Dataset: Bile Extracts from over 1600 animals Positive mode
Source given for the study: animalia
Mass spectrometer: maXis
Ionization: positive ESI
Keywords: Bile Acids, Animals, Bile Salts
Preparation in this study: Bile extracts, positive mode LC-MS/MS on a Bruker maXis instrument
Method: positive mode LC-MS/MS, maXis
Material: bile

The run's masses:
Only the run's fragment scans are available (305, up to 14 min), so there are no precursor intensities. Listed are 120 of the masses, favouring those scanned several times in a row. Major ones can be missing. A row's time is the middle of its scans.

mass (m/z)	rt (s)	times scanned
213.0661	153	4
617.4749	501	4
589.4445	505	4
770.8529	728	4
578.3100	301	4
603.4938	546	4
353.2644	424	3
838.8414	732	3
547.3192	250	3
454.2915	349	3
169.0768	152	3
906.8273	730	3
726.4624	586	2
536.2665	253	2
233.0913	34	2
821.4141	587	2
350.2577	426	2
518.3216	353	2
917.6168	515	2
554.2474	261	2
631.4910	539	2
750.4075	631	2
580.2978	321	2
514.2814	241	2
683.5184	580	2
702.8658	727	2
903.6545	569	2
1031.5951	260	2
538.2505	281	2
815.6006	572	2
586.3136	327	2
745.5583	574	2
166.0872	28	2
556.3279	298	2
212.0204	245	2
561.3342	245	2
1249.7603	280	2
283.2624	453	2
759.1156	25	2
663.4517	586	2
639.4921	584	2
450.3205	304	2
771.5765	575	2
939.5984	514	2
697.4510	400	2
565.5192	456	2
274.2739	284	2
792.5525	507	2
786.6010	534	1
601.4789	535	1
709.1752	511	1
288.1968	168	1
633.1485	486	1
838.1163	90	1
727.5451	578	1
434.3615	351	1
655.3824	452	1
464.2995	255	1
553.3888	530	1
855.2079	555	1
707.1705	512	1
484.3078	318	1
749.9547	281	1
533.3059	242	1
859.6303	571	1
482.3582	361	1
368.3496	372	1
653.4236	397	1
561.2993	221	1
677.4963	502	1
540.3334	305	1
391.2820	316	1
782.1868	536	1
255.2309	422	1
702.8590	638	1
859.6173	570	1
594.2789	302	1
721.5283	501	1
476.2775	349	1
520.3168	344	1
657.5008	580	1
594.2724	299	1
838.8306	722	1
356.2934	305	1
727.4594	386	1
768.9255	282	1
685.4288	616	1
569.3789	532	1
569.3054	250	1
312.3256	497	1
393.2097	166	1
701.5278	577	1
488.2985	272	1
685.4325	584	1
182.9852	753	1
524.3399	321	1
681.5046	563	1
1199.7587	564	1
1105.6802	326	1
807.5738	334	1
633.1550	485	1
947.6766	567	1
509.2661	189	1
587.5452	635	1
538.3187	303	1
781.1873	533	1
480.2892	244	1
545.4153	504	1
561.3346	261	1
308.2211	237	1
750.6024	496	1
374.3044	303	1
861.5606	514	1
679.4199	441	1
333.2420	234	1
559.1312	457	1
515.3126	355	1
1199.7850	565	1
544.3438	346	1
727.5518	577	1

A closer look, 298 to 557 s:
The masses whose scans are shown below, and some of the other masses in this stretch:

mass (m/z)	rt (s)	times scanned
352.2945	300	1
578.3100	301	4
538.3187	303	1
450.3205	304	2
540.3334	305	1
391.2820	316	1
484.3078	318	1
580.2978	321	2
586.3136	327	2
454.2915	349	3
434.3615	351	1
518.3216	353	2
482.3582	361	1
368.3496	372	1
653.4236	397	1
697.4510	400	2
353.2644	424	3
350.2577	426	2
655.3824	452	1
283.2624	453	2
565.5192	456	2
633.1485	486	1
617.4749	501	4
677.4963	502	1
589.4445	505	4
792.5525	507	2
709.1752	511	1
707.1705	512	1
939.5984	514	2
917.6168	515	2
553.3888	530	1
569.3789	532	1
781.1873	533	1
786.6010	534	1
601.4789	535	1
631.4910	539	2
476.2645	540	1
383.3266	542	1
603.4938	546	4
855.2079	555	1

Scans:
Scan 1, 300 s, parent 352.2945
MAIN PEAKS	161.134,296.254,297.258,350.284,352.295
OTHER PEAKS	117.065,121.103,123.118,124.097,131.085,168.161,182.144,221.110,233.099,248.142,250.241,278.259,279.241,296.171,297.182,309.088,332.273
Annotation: By mass alone: 123.118 C9H15+, 121.103 C9H13+.

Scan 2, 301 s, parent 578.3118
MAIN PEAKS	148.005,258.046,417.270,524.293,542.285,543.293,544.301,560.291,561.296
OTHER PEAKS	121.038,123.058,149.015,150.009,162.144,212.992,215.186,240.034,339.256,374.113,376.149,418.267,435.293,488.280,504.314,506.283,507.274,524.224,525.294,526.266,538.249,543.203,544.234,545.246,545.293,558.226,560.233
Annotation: Ion formula C29H49NNaO7S+; adduct and structure open.

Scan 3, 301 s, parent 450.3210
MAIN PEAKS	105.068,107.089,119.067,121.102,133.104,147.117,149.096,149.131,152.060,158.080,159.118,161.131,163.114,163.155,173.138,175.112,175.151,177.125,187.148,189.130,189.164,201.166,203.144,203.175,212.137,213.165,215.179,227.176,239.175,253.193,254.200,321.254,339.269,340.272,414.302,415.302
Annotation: [M+H]+ of C26H43NO5, probably Glycoursodeoxycholic acid, CC(CCC(=O)NCC(=O)O)C1CCC2C3C(O)CC4CC(O)CCC4(C)C3CCC12C. Much of the strong signal is not assigned to this ion.

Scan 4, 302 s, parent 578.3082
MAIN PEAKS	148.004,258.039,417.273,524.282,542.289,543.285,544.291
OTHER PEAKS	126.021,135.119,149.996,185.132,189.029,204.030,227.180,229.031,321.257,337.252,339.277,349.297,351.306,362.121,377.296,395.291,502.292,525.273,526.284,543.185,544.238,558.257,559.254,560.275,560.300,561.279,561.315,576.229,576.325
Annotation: C29H49NNaO7S+; most likely C29H49NO7S as [M+Na]+. No structure assigned.
Fragment ions:
- m/z 560.300 C29H47NNaO6S+ loss of H2O
- m/z 135.119 C10H15+

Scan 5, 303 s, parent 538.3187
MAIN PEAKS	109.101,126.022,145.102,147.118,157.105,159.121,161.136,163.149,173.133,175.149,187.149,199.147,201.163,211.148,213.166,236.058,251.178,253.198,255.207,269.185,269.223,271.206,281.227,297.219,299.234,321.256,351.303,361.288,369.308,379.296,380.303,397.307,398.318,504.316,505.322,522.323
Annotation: Ion formula probably C29H48NO6S+. This ion alone may not settle the call.
Fragment ions:
- m/z 380.303 C19H42NO6+
- m/z 361.288 C27H37+
- m/z 351.303 C26H39+
- m/z 281.227 C21H29+
- m/z 271.206 C19H27O+
- m/z 251.178 C19H23+
- m/z 236.058 C8H14NO5S+
- m/z 213.166 C16H21+
- m/z 211.148 C16H19+
- m/z 201.163 C15H21+
- m/z 187.149 C14H19+
- m/z 175.149 C13H19+
- m/z 173.133 C13H17+
- m/z 163.149 C12H19+
- m/z 161.136 C9H21S+
- m/z 159.121 C9H19S+
- m/z 157.105 C9H17S+
- m/z 147.118 C11H15+
- m/z 145.102 C11H13+
- m/z 126.022 C2H8NO3S+
- m/z 109.101 C8H13+

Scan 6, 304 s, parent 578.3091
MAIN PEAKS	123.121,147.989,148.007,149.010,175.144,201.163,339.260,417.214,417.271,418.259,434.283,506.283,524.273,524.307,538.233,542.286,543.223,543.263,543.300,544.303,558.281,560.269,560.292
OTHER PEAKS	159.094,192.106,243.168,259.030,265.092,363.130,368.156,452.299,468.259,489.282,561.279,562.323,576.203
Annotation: Ion formula probably C29H49NNaO7S+.

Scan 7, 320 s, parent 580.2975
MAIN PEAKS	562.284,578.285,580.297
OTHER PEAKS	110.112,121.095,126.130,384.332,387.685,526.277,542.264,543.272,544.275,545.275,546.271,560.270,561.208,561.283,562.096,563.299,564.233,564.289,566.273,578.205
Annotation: Ranked ion formulas (unconfirmed): C26H46NO13+ 0.64. The first would be C26H45NO13 as [M+H]+. Assuming C26H46NO13+: peaks explained: 562.284 C26H44NO12+, 544.275 C26H42NO11+.

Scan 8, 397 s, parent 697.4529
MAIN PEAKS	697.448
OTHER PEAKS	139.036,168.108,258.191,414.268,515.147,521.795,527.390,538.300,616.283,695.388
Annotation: Ion formula probably C36H66NaO11+. This ion alone may not settle the call.

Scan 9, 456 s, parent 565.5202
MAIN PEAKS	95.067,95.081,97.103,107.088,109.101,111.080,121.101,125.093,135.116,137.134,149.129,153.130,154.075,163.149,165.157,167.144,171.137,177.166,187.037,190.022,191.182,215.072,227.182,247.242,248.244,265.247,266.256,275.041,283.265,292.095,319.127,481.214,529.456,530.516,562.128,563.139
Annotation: Ion formula probably C36H69O4+. Much of the strong signal is not assigned to this ion.

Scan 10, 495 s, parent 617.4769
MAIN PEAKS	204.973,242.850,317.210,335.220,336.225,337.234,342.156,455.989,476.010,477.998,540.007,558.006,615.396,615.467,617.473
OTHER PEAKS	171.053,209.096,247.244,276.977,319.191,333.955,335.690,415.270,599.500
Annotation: Ion formula probably C36H66NaO6+. A better scan would help confirm this.

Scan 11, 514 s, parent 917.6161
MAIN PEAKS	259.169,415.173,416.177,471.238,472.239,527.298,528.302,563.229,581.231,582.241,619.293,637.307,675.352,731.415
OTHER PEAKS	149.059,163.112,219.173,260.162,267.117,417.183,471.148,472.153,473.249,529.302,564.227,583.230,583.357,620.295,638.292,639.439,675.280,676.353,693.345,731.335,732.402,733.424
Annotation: Tentatively CC(C)(C)c1cc(CCC(=O)OCC(CO)(COC(=O)CCc2cc(C(C)(C)C)c(O)c(C(C)(C)C)c2)COC(=O)CCc2cc(C(C)(C)C)c(O)c(C(C)(C)C)c2)cc(C(C)(C)C)c1O (C56H84O10, [M+H]+). A better scan would help confirm this.
Fragment ions:
- m/z 731.415 C44H59O9+
- m/z 675.352 C40H51O9+
- m/z 637.307 C36H45O10+
- m/z 619.293 C36H43O9+
- m/z 563.229 C32H35O9+
- m/z 527.298 C31H43O7+
- m/z 471.238 C27H35O7+
- m/z 471.148 C28H23O7+
- m/z 259.169 C17H23O2+
- m/z 219.173 C15H23O+
- m/z 163.112 C11H15O+
Possible structures for C56H84O10 [M+H]+ (probability):
- CC(C)(C)c1cc(CCC(=O)OCC(CO)(COC(=O)CCc2cc(C(C)(C)C)c(O)c(C(C)(C)C)c2)COC(=O)CCc2cc(C(C)(C)C)c(O)c(C(C)(C)C)c2)cc(C(C)(C)C)c1O 0.59
- none of these 0.41

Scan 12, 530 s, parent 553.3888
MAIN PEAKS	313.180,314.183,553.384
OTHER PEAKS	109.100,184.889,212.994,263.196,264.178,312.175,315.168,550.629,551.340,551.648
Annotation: Ion formula probably C30H58NaO5S+.
Fragment ions:
- m/z 313.180 C15H30NaO3S+
Possible structures for C30H58O5S [M+Na]+ (probability):
- Didodecyl 3,3'-sulphinylbispropionate, CCCCCCCCCCCCOC(=O)CC[S+]([O-])CCC(=O)OCCCCCCCCCCCC 0.37
- none of these 0.63

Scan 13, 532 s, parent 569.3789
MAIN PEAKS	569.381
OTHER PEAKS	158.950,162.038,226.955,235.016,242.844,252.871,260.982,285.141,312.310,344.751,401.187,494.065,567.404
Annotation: Ion formula C33H54NaO6+; adduct and structure open. This ion alone may not settle the call.

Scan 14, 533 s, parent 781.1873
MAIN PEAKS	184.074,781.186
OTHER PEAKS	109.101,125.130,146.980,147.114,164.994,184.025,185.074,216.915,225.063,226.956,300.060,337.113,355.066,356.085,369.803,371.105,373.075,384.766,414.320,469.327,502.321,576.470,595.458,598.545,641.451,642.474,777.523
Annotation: Likely siloxane background ion. A better scan would help confirm this.

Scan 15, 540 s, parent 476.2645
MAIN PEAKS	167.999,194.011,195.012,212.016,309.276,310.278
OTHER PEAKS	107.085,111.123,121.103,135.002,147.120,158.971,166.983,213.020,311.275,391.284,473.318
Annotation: C27H42NO2S2+; most likely C27H41NO2S2 as [M+H]+. No structure assigned.

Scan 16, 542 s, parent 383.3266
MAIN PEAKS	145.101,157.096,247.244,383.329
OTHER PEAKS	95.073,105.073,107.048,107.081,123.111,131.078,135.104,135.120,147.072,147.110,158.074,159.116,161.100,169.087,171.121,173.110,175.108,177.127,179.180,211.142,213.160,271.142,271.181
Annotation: Ion formula probably C27H43O+. A better scan would help confirm this.

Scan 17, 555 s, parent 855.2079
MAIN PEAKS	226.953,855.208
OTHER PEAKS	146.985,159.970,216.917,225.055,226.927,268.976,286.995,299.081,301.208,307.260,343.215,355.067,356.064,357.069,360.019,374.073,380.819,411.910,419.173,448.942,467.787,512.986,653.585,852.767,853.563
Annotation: Ion formula probably C42H40NaO18+. A better scan would help confirm this.

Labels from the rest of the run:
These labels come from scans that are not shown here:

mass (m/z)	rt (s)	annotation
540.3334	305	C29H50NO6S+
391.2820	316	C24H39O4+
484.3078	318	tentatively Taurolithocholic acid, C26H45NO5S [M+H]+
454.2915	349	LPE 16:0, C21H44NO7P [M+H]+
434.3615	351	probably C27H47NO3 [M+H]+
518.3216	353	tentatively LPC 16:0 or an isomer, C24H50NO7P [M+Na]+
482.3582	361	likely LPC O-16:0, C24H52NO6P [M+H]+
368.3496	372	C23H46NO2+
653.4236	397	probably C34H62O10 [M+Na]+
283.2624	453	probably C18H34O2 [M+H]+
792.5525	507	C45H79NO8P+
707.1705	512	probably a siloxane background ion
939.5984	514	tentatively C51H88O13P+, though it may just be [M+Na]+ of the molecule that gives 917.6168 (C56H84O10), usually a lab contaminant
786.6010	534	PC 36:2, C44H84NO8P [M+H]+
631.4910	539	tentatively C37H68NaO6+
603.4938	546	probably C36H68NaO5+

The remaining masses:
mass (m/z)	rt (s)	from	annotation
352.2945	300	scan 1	unassigned
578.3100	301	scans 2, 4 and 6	probably C29H49NO7S [M+Na]+
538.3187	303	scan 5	tentatively C29H48NO6S+
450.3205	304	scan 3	likely Glycoursodeoxycholic acid, C26H43NO5 [M+H]+ (the spectrum may be mixed)
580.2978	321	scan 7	unassigned
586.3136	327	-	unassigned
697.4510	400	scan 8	tentatively C36H66NaO11+
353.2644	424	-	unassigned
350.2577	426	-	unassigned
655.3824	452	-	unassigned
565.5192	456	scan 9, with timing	probably [2M+H]+ of the molecule that gives 283.2624 (C18H34O2)
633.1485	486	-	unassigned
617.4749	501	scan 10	tentatively C36H66NaO6+
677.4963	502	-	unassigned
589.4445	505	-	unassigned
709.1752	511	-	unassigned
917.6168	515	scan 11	tentatively CC(C)(C)c1cc(CCC(=O)OCC(CO)(COC(=O)CCc2cc(C(C)(C)C)c(O)c(C(C)(C)C)c2)COC(=O)CCc2cc(C(C)(C)C)c(O)c(C(C)(C)C)c2)cc(C(C)(C)C)c1O, C56H84O10 [M+H]+, usually a lab contaminant
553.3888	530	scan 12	tentatively C30H58NaO5S+
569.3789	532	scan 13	probably C33H54NaO6+
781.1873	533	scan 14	probably a siloxane background ion
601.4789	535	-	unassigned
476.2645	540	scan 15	probably C27H41NO2S2 [M+H]+
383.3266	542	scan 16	tentatively C27H43O+
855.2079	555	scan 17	tentatively C42H40NaO18+

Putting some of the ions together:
- At 453 s, 2 masses probably come from one molecule, C18H34O2: 283.2624 [M+H]+ and 565.5192 [2M+H]+.